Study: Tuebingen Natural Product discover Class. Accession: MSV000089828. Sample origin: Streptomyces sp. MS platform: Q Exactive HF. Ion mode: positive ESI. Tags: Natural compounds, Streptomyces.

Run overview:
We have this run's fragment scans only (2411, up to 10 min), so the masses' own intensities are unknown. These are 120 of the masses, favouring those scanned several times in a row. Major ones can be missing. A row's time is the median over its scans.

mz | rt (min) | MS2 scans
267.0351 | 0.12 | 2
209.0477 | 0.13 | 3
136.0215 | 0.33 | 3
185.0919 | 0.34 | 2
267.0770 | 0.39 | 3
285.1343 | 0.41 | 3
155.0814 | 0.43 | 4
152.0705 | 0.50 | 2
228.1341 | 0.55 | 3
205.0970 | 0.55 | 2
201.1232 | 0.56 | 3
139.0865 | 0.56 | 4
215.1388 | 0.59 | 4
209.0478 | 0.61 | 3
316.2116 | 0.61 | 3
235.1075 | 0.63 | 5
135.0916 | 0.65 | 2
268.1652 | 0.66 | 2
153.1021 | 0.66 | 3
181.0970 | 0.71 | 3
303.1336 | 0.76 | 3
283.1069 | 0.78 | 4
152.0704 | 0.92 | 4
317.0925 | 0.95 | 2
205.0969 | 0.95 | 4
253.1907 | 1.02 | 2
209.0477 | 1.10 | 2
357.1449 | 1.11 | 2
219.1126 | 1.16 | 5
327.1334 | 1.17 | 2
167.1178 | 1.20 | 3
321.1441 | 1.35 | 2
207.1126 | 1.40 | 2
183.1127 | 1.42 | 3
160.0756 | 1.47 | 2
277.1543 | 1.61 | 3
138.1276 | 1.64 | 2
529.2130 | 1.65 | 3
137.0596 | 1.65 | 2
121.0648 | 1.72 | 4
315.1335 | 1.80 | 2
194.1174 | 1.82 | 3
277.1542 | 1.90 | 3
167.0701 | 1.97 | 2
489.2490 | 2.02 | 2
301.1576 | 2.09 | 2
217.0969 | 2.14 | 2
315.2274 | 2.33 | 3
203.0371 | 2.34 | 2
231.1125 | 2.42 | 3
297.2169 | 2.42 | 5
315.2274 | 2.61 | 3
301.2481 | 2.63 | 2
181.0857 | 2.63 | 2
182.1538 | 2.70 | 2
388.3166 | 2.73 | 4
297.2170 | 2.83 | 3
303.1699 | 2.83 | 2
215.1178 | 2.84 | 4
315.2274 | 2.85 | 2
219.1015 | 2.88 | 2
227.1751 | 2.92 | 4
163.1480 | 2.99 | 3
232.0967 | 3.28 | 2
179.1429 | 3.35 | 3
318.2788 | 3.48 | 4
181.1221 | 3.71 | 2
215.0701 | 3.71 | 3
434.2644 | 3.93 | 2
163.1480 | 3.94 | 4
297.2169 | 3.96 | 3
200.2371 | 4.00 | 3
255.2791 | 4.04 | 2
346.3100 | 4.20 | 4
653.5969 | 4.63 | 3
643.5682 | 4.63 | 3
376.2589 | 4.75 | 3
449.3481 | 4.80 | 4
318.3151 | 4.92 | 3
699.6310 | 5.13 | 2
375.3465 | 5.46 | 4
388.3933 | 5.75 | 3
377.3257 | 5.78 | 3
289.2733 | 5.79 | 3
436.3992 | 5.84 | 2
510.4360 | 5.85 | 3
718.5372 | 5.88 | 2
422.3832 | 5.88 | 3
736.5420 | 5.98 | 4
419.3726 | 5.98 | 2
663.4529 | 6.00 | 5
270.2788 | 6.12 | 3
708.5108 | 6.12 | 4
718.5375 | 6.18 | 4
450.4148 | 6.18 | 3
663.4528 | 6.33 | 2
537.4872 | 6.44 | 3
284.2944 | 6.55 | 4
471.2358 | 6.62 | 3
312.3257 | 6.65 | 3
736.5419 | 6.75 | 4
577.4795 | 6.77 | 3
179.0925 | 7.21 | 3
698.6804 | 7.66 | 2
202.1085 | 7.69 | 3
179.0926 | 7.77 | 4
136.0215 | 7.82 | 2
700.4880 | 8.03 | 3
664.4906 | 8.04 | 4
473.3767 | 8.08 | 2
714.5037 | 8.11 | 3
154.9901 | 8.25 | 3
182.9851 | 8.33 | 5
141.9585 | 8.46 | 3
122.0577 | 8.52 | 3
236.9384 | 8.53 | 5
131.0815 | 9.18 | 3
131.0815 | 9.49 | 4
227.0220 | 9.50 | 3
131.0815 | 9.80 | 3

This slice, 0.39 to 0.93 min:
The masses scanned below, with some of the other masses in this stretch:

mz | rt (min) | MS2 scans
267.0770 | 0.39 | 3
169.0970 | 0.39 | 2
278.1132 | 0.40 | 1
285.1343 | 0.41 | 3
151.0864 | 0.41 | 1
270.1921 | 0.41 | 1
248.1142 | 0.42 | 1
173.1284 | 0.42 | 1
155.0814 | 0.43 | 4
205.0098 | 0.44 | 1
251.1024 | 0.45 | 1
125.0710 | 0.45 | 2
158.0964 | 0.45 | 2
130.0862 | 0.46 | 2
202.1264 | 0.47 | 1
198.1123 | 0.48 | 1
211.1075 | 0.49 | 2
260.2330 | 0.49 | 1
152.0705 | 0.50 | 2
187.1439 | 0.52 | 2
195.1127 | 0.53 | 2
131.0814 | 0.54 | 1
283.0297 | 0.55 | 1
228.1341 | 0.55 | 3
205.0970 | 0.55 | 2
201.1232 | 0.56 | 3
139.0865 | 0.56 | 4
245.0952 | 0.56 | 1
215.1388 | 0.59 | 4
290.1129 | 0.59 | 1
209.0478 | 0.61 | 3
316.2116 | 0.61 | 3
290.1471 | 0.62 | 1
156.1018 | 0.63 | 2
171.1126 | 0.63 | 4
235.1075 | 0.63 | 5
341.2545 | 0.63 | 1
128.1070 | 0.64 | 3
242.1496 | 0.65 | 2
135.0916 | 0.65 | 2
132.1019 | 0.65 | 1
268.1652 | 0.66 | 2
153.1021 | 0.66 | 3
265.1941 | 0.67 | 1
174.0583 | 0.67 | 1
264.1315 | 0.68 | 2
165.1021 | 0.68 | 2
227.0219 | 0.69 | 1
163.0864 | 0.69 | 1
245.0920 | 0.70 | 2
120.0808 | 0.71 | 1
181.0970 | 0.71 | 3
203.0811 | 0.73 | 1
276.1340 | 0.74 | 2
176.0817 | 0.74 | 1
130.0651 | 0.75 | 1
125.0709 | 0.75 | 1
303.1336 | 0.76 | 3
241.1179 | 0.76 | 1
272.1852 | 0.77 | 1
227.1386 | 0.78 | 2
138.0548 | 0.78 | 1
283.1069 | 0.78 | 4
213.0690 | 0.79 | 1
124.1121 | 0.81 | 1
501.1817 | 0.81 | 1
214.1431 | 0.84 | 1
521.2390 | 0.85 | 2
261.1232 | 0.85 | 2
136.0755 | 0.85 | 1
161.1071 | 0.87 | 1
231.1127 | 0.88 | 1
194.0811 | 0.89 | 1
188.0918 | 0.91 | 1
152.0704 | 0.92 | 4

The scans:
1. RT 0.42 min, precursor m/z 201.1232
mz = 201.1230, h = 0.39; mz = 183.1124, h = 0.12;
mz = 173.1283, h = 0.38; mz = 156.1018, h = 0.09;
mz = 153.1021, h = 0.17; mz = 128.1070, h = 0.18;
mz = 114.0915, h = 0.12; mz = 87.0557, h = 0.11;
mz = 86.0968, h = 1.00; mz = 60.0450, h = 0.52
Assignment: Likely formula C9H16N2O3 ([M+H]+, ion C9H17N2O3+). (p = 0.90). Likely class: Carboxylic acids and derivatives.
Assigned peaks:
60.0450: C2H6NO+
86.0968: C5H12N+
87.0557: C3H7N2O+
114.0915: C6H12NO+ (loss of C3H5NO2)
128.1070: C7H14NO+ (loss of C2H3NO2)
153.1021: C8H13N2O+ (loss of CH4O2)
156.1018: C8H14NO2+ (loss of CH3NO)
173.1283: C8H17N2O2+ (loss of CO)
183.1124: C9H15N2O2+ (loss of H2O)
201.1230: C9H17N2O3+ (precursor)

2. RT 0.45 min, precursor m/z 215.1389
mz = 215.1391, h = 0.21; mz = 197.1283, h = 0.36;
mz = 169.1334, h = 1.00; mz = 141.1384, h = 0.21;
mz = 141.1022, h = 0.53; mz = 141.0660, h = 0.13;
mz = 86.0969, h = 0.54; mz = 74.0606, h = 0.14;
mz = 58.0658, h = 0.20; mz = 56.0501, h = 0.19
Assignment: Likely formula C10H18N2O3 ([M+H]+, ion C10H19N2O3+). (p = 0.99).
Assigned peaks:
56.0501: C3H6N+
58.0658: C3H8N+
74.0606: C3H8NO+
86.0969: C5H12N+
141.0660: C6H9N2O2+ (loss of C4H10O)
141.1022: C7H13N2O+ (loss of C3H6O2)
141.1384: C8H17N2+ (loss of C2H2O3)
169.1334: C9H17N2O+ (loss of CH2O2)
197.1283: C10H17N2O2+ (loss of H2O)
215.1391: C10H19N2O3+ (precursor)
Ranked candidates for C10H18N2O3 [M+H]+:
CC(C)CC1NC(=O)C(C(C)O)NC1=O (0.20)
3-butan-2-yl-6-(1-hydroxyethyl)piperazine-2,5-dione, CCC(C)C1NC(=O)C(C(C)O)NC1=O (in silico) (0.08)
something else (0.72)

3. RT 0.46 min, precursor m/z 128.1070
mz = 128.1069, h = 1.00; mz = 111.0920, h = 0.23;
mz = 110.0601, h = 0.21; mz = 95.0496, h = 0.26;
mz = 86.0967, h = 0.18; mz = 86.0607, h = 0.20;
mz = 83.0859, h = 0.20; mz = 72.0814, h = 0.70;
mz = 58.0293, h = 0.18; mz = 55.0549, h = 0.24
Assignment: Ion formula C7H14NO+; adduct and structure open. (p = 0.99).
Assigned peaks:
55.0549: C4H7+ (loss of C3H7NO)
58.0293: C2H4NO+ (loss of C5H10)
72.0814: C4H10N+ (loss of C3H4O)
83.0859: C6H11+ (loss of CH3NO)
86.0607: C4H8NO+ (loss of C3H6)
86.0967: C5H12N+ (loss of C2H2O)
128.1069: C7H14NO+ (precursor)

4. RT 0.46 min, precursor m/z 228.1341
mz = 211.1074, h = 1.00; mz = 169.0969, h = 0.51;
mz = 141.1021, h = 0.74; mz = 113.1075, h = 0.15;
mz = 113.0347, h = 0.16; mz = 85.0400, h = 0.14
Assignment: Likely formula C10H17N3O3 ([M+H]+, ion C10H18N3O3+). (p = 0.90). Likely class: Carboxylic acids and derivatives.
Assigned peaks:
85.0400: C3H5N2O+
113.0347: C4H5N2O2+
113.1075: C6H13N2+
141.1021: C7H13N2O+ (loss of C3H5NO2)
169.0969: C8H13N2O2+ (loss of C2H5NO)
211.1074: C10H15N2O3+ (loss of NH3)
Ranked candidates for C10H17N3O3 [M+H]+:
Cordycedipeptide A, CCC(C)C1NC(=O)C(CC(N)=O)NC1=O (0.39)
CC(C)CC1NC(=O)C(CC(N)=O)NC1=O (0.20)
something else (0.41)

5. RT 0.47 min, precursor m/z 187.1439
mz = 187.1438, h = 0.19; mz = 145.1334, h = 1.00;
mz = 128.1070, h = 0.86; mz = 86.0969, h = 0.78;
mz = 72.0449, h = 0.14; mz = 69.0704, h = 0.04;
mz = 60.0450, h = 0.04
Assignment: Level 2: N-(5-acetamidopentyl)acetamide | C9H18N2O2 | [M+H]+ | CC(=O)NCCCCCNC(C)=O. Compound class: Organic acids and derivatives > Carboxylic acids and derivatives.
Assigned peaks:
60.0450: C2H6NO+
69.0704: C5H9+
72.0449: C3H6NO+
86.0969: C5H12N+
128.1070: C7H14NO+ (*CCCCCNC(C)=O)
145.1334: C7H17N2O+ (loss of C2H2O)
187.1438: C9H19N2O2+ (precursor)

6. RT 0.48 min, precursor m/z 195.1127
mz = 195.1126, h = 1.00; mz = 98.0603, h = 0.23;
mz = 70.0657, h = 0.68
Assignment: Likely formula C10H14N2O2 ([M+H]+, ion C10H15N2O2+). (p = 0.91).
Assigned peaks:
70.0657: C4H8N+
98.0603: C5H8NO+ (loss of C5H7NO)
195.1126: C10H15N2O2+ (precursor)
Ranked candidates for C10H14N2O2 [M+H]+:
O=C1C2CCCN2C(=O)C2CCCN12 (0.36)
something else (0.64)

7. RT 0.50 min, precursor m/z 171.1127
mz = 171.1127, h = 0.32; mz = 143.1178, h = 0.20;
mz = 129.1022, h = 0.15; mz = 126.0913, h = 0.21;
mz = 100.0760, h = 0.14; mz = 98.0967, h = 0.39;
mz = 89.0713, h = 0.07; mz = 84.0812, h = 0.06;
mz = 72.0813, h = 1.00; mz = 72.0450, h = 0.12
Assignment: Ion formula C8H15N2O2+; adduct and structure open. (p = 1.00). Likely class: Carboxylic acids and derivatives.
Assigned peaks:
72.0450: C3H6NO+ (loss of C5H9NO)
72.0813: C4H10N+ (loss of C4H5NO2)
84.0812: C5H10N+ (loss of C3H5NO2)
89.0713: C3H9N2O+ (loss of C5H6O)
98.0967: C6H12N+ (loss of C2H3NO2)
100.0760: C5H10NO+ (loss of C3H5NO)
126.0913: C7H12NO+ (loss of CH3NO)
129.1022: C6H13N2O+ (loss of C2H2O)
143.1178: C7H15N2O+ (loss of CO)
171.1127: C8H15N2O2+ (precursor)

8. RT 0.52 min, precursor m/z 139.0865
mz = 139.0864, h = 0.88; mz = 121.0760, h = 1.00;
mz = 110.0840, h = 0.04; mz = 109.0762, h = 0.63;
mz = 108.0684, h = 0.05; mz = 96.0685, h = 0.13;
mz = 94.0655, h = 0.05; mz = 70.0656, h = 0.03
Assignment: Likely formula C7H10N2O ([M+H]+, ion C7H11N2O+). (p = 0.93).
Assigned peaks:
94.0655: C6H8N+ (loss of CH3NO)
109.0762: C6H9N2+ (loss of CH2O)
121.0760: C7H9N2+ (loss of H2O)
139.0864: C7H11N2O+ (precursor)
Ranked candidates for C7H10N2O [M+H]+:
2-(3-methylpyrazin-2-yl)ethanol, Cc1nccnc1CCO (0.30)
2-(6-methylpyrazin-2-yl)ethanol, Cc1cncc(CCO)n1 (0.21)
2-(5-methylpyrazin-2-yl)ethanol, Cc1cnc(CCO)cn1 (0.05)
3-(2-methyl-1H-imidazol-5-yl)prop-2-en-1-ol, Cc1ncc(C=CCO)[nH]1 (0.03)
something else (0.41)

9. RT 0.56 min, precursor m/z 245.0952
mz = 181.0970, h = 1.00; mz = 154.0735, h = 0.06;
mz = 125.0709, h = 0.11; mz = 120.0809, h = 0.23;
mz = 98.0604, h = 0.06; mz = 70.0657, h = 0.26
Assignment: [M+H]+ of C10H16N2O3S; a weak lead is Cyclo(L-Pro-OMet), C[S+]([O-])CCC1NC(=O)C2CCCN2C1=O or something close to it. (p = 0.56). Likely class: Carboxylic acids and derivatives.
Assigned peaks:
70.0657: C4H8N+
98.0604: C5H8NO+
120.0809: C8H10N+
125.0709: C6H9N2O+
181.0970: C9H13N2O2+ (loss of CH4OS)

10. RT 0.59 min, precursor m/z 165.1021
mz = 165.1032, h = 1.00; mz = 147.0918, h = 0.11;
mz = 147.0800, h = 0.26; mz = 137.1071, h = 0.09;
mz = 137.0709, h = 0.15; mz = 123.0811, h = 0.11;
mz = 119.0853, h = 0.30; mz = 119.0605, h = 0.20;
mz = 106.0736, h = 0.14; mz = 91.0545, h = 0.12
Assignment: Ion formula C9H13N2O+; adduct and structure open.

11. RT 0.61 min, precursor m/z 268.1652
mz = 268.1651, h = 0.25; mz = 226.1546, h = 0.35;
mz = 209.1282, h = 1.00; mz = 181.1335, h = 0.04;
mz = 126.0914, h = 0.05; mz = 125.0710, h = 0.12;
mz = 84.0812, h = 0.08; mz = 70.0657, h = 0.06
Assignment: Ion formula C13H22N3O3+; adduct and structure open. (p = 1.00). Likely class: Carboxylic acids and derivatives.
Assigned peaks:
70.0657: C4H8N+
84.0812: C5H10N+
125.0710: C6H9N2O+
126.0914: C7H12NO+
181.1335: C10H17N2O+ (loss of C3H5NO2)
209.1282: C11H17N2O2+ (loss of C2H5NO)
226.1546: C11H20N3O2+ (loss of C2H2O)
268.1651: C13H22N3O3+ (precursor)

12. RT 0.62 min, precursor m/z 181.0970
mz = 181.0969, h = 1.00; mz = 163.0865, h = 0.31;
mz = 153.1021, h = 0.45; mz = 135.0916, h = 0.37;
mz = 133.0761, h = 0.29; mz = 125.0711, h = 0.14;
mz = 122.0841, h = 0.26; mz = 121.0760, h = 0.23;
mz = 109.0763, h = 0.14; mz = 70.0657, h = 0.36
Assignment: Ion formula C9H13N2O2+; adduct and structure open. (p = 0.99).
Assigned peaks:
70.0657: C4H8N+
109.0763: C6H9N2+ (loss of C3H4O2)
121.0760: C7H9N2+ (loss of C2H4O2)
122.0841: C7H10N2+•
125.0711: C6H9N2O+ (loss of C3H4O)
133.0761: C8H9N2+ (loss of CH4O2)
135.0916: C8H11N2+ (loss of CH2O2)
153.1021: C8H13N2O+ (loss of CO)
163.0865: C9H11N2O+ (loss of H2O)
181.0969: C9H13N2O2+ (precursor)

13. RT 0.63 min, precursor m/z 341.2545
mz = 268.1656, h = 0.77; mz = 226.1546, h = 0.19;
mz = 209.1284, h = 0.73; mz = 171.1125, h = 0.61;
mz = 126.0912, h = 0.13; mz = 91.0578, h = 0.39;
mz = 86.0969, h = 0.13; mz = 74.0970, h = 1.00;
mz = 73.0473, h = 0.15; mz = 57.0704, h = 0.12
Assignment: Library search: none. No confident formula. Small ions: 171.1125 C8H15N2O2+, 126.0912 C7H12NO+, 86.0969 C5H12N+.

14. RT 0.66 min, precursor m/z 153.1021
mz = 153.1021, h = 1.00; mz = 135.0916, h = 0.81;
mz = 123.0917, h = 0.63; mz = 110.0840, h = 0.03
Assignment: Ion formula C8H13N2O+; adduct and structure open. (p = 1.00).
Assigned peaks:
123.0917: C7H11N2+ (loss of CH2O)
135.0916: C8H11N2+ (loss of H2O)
153.1021: C8H13N2O+ (precursor)

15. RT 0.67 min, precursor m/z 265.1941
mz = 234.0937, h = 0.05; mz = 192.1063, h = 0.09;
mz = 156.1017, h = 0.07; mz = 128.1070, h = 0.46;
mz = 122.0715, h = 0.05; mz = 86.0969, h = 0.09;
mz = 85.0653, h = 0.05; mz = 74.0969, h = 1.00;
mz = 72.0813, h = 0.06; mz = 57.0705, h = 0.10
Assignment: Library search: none. Formula candidates: C12H29N2O2S+ 0.44. Small ions: 86.0969 C5H12N+, 74.0969 C4H12N+.

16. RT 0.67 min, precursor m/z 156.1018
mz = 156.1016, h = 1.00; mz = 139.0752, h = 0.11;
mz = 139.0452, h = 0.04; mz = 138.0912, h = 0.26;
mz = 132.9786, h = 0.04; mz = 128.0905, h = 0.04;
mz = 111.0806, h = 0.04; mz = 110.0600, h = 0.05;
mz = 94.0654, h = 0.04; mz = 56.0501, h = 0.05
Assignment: Ion formula C8H14NO2+; adduct and structure open. (p = 0.98).
Assigned peaks:
56.0501: C3H6N+
94.0654: C6H8N+ (loss of C2H6O2)
110.0600: C6H8NO+ (loss of C2H6O)
111.0806: C7H11O+ (loss of CH3NO)
138.0912: C8H12NO+ (loss of H2O)
139.0752: C8H11O2+ (loss of NH3)
156.1016: C8H14NO2+ (precursor)

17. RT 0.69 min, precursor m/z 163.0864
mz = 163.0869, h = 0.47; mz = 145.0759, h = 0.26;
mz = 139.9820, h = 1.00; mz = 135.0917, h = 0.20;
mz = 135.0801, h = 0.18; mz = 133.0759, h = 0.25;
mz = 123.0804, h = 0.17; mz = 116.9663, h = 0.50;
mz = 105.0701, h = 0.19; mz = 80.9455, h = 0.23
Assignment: Best ion formula, uncertain: C9H11N2O+.

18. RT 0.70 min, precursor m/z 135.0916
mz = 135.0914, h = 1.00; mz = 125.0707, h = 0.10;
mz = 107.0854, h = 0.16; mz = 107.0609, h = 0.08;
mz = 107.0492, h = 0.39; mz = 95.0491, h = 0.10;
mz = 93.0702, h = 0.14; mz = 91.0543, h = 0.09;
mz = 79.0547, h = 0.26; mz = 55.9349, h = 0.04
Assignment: Ion formula C8H11N2+; adduct and structure open.

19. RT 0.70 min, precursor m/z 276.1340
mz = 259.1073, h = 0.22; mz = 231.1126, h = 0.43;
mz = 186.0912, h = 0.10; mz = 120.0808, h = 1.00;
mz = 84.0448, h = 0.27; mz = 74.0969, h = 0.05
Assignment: Ion formula C14H18N3O3+; adduct and structure open. (p = 1.00). Likely class: Carboxylic acids and derivatives.
Assigned peaks:
74.0969: C4H12N+
84.0448: C4H6NO+
120.0808: C8H10N+
186.0912: C12H12NO+ (loss of C2H6N2O2)
231.1126: C13H15N2O2+ (loss of CH3NO)
259.1073: C14H15N2O3+ (loss of NH3)

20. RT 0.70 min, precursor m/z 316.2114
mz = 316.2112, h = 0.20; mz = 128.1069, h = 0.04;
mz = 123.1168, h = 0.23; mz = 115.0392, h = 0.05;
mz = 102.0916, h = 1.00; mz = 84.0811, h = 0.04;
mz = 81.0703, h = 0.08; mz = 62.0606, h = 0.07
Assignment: Likely formula C16H29NO5 ([M+H]+, ion C16H30NO5+). (p = 0.91). Likely class: Fatty Acyls.
Assigned peaks:
62.0606: C2H8NO+
81.0703: C6H9+
102.0916: C5H12NO+
115.0392: C5H7O3+
123.1168: C9H15+
128.1069: C7H14NO+
316.2112: C16H30NO5+ (precursor)
Ranked candidates for C16H29NO5 [M+H]+:
COC(=O)CCC(=O)OCCN1C(C)(C)CC(O)CC1(C)C (0.11)
CC1(C)CC(OC(=O)CCCC(=O)O)CC(C)(C)N1CCO (in silico) (0.03)
COC(=O)CCC(=O)OC1CC(C)(C)N(CCO)C(C)(C)C1 (in silico) (0.03)
something else (0.83)

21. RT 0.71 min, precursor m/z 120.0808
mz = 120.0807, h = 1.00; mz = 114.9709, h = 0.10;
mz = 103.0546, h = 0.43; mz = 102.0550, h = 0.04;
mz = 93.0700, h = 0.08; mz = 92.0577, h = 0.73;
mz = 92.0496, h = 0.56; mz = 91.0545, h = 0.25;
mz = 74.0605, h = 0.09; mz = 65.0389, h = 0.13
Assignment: Ion formula C8H10N+; adduct and structure open. Possibly formed in the source. (p = 1.00).
Assigned peaks:
65.0389: C5H5+ (loss of C3H5N)
91.0545: C7H7+ (loss of CH3N)
92.0496: C6H6N+ (loss of C2H4)
93.0700: C7H9+ (loss of HCN)
103.0546: C8H7+ (loss of NH3)
120.0807: C8H10N+ (precursor)

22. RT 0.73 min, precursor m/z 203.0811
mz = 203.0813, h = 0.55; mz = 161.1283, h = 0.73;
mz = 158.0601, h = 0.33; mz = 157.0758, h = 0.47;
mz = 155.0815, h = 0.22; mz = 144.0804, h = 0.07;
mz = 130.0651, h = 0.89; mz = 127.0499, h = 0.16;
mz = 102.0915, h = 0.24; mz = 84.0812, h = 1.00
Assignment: Best ion formula, uncertain: C11H11N2O2+. Possibly formed in the source.

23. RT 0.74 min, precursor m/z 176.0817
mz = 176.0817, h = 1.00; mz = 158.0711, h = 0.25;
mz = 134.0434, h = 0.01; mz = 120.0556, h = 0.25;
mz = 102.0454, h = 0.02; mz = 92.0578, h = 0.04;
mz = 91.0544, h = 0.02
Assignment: Likely formula C9H9N3O ([M+H]+, ion C9H10N3O+). (p = 0.96).
Assigned peaks:
91.0544: C7H7+ (loss of C2H3N3O)
120.0556: C6H6N3+ (loss of C3H4O)
158.0711: C9H8N3+ (loss of H2O)
176.0817: C9H10N3O+ (precursor)

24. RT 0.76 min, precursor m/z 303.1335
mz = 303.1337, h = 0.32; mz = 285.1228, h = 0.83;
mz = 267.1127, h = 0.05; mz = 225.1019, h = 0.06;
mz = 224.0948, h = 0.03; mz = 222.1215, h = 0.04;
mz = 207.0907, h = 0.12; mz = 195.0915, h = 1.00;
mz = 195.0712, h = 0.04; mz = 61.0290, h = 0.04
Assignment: Tentatively Aspergillspin B, OCC(O)C(O)CC(O)c1nccc2c1[nH]c1ccccc12 (C16H18N2O4, [M+H]+). (p = 0.54).
Assigned peaks:
195.0915: C13H11N2+
225.1019: C14H13N2O+ (loss of C2H6O3)
267.1127: C16H15N2O2+ (loss of 2 H2O)
285.1228: C16H17N2O3+ (loss of H2O)
303.1337: C16H19N2O4+ (precursor)
Ranked candidates for C16H18N2O4 [M+H]+:
Aspergillspin B, OCC(O)C(O)CC(O)c1nccc2c1[nH]c1ccccc12 (0.54)
something else (0.46)

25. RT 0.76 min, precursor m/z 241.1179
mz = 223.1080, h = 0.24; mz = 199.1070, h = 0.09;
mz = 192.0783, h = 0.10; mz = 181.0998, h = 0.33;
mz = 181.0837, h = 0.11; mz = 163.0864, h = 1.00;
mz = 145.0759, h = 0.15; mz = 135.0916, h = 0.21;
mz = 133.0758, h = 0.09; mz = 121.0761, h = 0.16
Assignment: Likely formula C11H16N2O4 ([M+H]+, ion C11H17N2O4+). (p = 0.92).
Assigned peaks:
121.0761: C7H9N2+
133.0758: C8H9N2+
135.0916: C8H11N2+
145.0759: C9H9N2+
163.0864: C9H11N2O+ (loss of C2H6O3)
199.1070: C9H15N2O3+ (loss of C2H2O)
223.1080: C11H15N2O3+ (loss of H2O)

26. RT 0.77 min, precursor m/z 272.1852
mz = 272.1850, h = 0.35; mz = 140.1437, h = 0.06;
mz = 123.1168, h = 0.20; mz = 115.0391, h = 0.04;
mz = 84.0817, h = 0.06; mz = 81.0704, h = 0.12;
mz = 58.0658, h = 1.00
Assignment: Likely formula C14H25NO4 ([M+H]+, ion C14H26NO4+). (p = 0.98). Likely class: Fatty Acyls.
Assigned peaks:
58.0658: C3H8N+
81.0704: C6H9+
84.0817: C5H10N+
115.0391: C5H7O3+
123.1168: C9H15+
140.1437: C9H18N+
272.1850: C14H26NO4+ (precursor)
Ranked candidates for C14H25NO4 [M+H]+:
COC(=O)CCC(=O)OC1CC(C)(C)NC(C)(C)C1 (0.25)
CC1(C)CC(OC(=O)CCCC(=O)O)CC(C)(C)N1 (0.23)
CC(CC(=O)OC1CC(C)(C)NC(C)(C)C1)C(=O)O (0.04)
something else (0.48)

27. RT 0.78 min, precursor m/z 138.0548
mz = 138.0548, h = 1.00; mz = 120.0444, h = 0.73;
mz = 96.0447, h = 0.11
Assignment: Ion formula C7H8NO2+; adduct and structure open. (p = 1.00).
Assigned peaks:
96.0447: C5H6NO+ (loss of C2H2O)
120.0444: C7H6NO+ (loss of H2O)
138.0548: C7H8NO2+ (precursor)

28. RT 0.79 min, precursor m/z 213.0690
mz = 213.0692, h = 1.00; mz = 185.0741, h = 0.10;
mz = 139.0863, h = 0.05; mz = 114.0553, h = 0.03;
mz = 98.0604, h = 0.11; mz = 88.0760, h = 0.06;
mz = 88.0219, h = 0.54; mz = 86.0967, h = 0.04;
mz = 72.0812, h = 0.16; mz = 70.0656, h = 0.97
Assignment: Likely formula C9H12N2O2S ([M+H]+, ion C9H13N2O2S+). (p = 0.91). Likely class: Carboxylic acids and derivatives.
Assigned peaks:
70.0656: C4H8N+
72.0812: C4H10N+
88.0219: C3H6NS+
88.0760: C4H10NO+
98.0604: C5H8NO+
139.0863: C7H11N2O+ (loss of C2H2OS)
185.0741: C8H13N2OS+ (loss of CO)
213.0692: C9H13N2O2S+ (precursor)
Ranked candidates:
5-thia-1,7-diazatricyclo[7.3.0.03,7]dodecane-2,8-dione, O=C1C2CSCN2C(=O)C2CCCN12 as [M+H]+ (0.45)
C=CCC1N=C(O)C2CSCN2C1=O as [M+H]+ (in silico) (0.04)
O=C(O)C1CCCN1C(=O)C1CSCN1 as [M+H-H2O]+ (0.04)
something else (0.47)

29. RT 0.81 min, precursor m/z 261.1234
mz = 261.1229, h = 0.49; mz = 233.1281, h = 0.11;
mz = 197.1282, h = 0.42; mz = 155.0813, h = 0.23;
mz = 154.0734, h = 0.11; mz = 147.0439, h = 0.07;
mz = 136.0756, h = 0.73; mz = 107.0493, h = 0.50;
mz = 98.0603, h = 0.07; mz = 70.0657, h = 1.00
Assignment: cyclo(tyrosyl-prolyl), C14H16N2O3, [M+H]+, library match (level 2). SMILES O=C1C(Cc2ccc(O)cc2)N=C(O)C2CCCN12 A positional isomer or stereoisomer could give the same spectrum. Belongs to Carboxylic acids and derivatives.
Assigned peaks:
70.0657: C4H8N+ pyrrolinium (proline/pyrrolidine immonium)
98.0603: C5H8NO+
107.0493: C7H7O+ hydroxybenzyl
136.0756: C8H10NO+ tyrosine immonium
147.0439: C9H7O2+
154.0734: C7H10N2O2+•
155.0813: C7H11N2O2+ (*C1N=C(O)C2CCCN2C1=O)
233.1281: C13H17N2O2+ (loss of CO)
261.1229: C14H17N2O3+ (precursor)

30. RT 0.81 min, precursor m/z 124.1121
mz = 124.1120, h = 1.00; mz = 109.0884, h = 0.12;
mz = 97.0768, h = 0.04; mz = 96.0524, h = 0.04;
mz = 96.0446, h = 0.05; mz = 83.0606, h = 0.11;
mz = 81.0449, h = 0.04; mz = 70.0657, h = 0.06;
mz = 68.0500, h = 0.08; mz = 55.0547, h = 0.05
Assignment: Likely formula C8H13N ([M+H]+, ion C8H14N+). (p = 0.70).
Assigned peaks:
55.0547: C4H7+ (loss of C4H7N)
68.0500: C4H6N+ (loss of C4H8)
70.0657: C4H8N+ (loss of C4H6)
124.1120: C8H14N+ (precursor)

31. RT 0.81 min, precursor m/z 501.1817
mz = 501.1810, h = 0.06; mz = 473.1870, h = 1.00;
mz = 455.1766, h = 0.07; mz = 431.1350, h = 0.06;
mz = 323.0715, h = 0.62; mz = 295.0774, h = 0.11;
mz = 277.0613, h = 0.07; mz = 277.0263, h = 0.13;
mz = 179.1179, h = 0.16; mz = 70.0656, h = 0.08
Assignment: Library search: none. Formula candidates: C23H34ClN2O6S+ 0.11; C29H26FN2O5+ 0.10. Mass differences fit CO to 473.1870. Small ions: 70.0656 C4H8N+.

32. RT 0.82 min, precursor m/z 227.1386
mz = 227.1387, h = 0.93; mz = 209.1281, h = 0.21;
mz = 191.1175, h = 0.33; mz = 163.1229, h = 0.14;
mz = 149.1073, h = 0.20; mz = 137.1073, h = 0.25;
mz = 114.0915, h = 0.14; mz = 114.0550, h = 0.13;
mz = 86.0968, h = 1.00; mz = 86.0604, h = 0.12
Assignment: Likely formula C11H18N2O3 ([M+H]+, ion C11H19N2O3+). (p = 0.91). Likely class: Carboxylic acids and derivatives.
Assigned peaks:
86.0604: C4H8NO+
86.0968: C5H12N+
114.0550: C5H8NO2+
114.0915: C6H12NO+
137.1073: C8H13N2+ (loss of C3H6O3)
149.1073: C9H13N2+ (loss of C2H6O3)
163.1229: C10H15N2+ (loss of CH2O2 + H2O)
191.1175: C11H15N2O+ (loss of 2 H2O)
209.1281: C11H17N2O2+ (loss of H2O)
227.1387: C11H19N2O3+ (precursor)
Ranked candidates for C11H18N2O3 [M+H]+:
CC(C)CC1NC(=O)C2C(O)CCN2C1=O (0.04)
cyclo(2-Hydroxy-Pro-Leu), CC(C)CC1NC(=O)C2(O)CCCN2C1=O (0.03)
CCC(C)C1NC(=O)C2C(O)CCN2C1=O (0.03)
something else (0.90)

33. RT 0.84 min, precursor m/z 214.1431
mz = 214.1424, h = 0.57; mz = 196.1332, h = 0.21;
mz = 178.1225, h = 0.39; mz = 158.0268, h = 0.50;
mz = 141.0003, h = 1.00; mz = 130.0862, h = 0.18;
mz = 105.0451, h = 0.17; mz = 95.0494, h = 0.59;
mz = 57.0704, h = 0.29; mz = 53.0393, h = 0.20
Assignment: Best ion formula, uncertain: C11H20NO3+. The call may need more than this one scan. (p = 0.64).
Assigned peaks:
53.0393: C4H5+
57.0704: C4H9+
95.0494: C6H7O+
130.0862: C6H12NO2+ (loss of C5H8O)
178.1225: C11H16NO+ (loss of 2 H2O)
196.1332: C11H18NO2+ (loss of H2O)
214.1424: C11H20NO3+ (precursor)

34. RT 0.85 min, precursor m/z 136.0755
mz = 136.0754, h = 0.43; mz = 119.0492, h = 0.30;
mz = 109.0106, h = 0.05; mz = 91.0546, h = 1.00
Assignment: Ion formula C8H10NO+; adduct and structure open. Possibly formed in the source. (p = 1.00).
Assigned peaks:
91.0546: C7H7+ (loss of CH3NO)
119.0492: C8H7O+ (loss of NH3)
136.0754: C8H10NO+ (precursor)

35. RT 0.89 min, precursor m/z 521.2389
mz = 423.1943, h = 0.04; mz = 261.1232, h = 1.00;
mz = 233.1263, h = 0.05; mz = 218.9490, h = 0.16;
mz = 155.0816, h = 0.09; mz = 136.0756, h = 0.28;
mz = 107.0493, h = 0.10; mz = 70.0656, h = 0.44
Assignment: Ion formula C28H33N4O6+; adduct and structure open. (p = 1.00). Likely class: Carboxylic acids and derivatives.
Assigned peaks:
70.0656: C4H8N+
107.0493: C7H7O+
136.0756: C8H10NO+
155.0816: C7H11N2O2+
261.1232: C14H17N2O3+

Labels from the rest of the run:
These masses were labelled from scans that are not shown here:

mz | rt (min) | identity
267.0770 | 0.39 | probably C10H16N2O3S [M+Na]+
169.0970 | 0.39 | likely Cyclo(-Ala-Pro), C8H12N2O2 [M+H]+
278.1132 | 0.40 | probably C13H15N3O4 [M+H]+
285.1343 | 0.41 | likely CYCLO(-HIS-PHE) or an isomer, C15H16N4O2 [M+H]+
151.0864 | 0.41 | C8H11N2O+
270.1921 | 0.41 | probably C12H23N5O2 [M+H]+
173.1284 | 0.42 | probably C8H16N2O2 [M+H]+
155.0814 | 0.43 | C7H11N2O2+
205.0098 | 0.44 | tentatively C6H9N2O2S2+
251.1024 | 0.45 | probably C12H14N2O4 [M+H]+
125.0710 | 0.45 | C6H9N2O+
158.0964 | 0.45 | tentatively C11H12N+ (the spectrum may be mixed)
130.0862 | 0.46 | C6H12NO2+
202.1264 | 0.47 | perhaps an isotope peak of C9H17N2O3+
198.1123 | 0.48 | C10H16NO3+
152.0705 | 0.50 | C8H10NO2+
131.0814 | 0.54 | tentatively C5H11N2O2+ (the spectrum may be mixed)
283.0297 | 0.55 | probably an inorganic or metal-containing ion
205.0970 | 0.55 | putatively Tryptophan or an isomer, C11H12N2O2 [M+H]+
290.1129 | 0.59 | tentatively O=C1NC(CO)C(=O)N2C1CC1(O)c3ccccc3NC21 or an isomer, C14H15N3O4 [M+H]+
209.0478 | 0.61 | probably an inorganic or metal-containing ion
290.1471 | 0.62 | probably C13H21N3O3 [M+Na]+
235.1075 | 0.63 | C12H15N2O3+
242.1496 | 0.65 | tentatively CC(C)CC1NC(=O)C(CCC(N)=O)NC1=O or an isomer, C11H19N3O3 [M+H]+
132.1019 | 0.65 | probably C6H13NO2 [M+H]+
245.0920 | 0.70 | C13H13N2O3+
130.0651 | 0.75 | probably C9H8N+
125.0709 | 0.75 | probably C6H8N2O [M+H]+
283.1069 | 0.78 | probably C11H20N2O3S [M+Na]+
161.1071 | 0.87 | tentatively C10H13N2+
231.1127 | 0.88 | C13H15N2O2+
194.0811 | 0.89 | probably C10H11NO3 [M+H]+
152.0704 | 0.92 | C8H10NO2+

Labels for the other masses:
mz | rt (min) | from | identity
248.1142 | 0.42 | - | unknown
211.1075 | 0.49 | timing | probably [M+H-NH3]+ of the molecule that gives 228.1341 (C10H17N3O3)
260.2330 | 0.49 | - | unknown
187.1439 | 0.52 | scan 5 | putatively N-(5-acetamidopentyl)acetamide, C9H18N2O2 [M+H]+
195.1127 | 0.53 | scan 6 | probably C10H14N2O2 [M+H]+
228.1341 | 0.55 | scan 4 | probably C10H17N3O3 [M+H]+
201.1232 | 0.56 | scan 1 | probably C9H16N2O3 [M+H]+
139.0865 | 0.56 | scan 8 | probably C7H10N2O [M+H]+
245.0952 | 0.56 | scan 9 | tentatively Cyclo(L-Pro-OMet) or an isomer, C10H16N2O3S [M+H]+
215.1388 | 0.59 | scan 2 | probably C10H18N2O3 [M+H]+
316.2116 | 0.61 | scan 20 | probably C16H29NO5 [M+H]+
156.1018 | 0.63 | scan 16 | C8H14NO2+
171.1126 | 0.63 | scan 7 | C8H15N2O2+
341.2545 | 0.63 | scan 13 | unknown
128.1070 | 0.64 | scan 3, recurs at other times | C7H14NO+ (perhaps background, or a peak's tail)
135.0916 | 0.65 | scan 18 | probably C8H11N2+
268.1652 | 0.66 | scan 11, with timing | probably [M+H]+ of the molecule that gives 290.1471 (C13H21N3O3)
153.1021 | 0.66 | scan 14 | C8H13N2O+
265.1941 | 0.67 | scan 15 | unknown
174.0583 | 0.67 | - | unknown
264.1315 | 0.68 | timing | probably [M+Na]+ of the molecule that gives 242.1496 (tentatively CC(C)CC1NC(=O)C(CCC(N)=O)NC1=O or an isomer)
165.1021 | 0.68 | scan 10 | probably C9H13N2O+
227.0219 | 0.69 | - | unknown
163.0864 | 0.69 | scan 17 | tentatively C9H11N2O+
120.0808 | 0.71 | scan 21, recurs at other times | C8H10N+ (perhaps background, or a peak's tail)
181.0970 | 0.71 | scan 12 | C9H13N2O2+
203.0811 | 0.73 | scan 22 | tentatively C11H11N2O2+
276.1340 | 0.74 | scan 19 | C14H18N3O3+
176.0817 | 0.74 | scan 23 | probably C9H9N3O [M+H]+
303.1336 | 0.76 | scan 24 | tentatively Aspergillspin B, C16H18N2O4 [M+H]+
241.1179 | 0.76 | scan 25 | probably C11H16N2O4 [M+H]+
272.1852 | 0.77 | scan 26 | probably C14H25NO4 [M+H]+
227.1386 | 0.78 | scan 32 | probably C11H18N2O3 [M+H]+
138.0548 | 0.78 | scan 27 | C7H8NO2+
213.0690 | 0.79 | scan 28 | probably C9H12N2O2S [M+H]+
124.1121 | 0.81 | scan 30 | probably C8H13N [M+H]+
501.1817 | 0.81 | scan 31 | unknown
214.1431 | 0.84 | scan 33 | tentatively C11H20NO3+
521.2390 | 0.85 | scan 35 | C28H33N4O6+
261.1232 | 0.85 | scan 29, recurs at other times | putatively cyclo(tyrosyl-prolyl), C14H16N2O3 [M+H]+ (perhaps background, or a peak's tail)
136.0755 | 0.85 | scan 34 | C8H10NO+
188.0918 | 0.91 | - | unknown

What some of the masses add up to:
- At 0.55 min, 2 masses probably come from one molecule, C10H17N3O3: 228.1341 [M+H]+ and 211.1075 [M+H-NH3]+.
- At 0.62 min, 2 masses probably come from one molecule, C13H21N3O3: 290.1471 [M+Na]+ and 268.1652 [M+H]+.
- At 0.65 min, 2 masses probably come from one molecule, tentatively CC(C)CC1NC(=O)C(CCC(N)=O)NC1=O or an isomer (C11H19N3O3): 242.1496 [M+H]+ and 264.1315 [M+Na]+.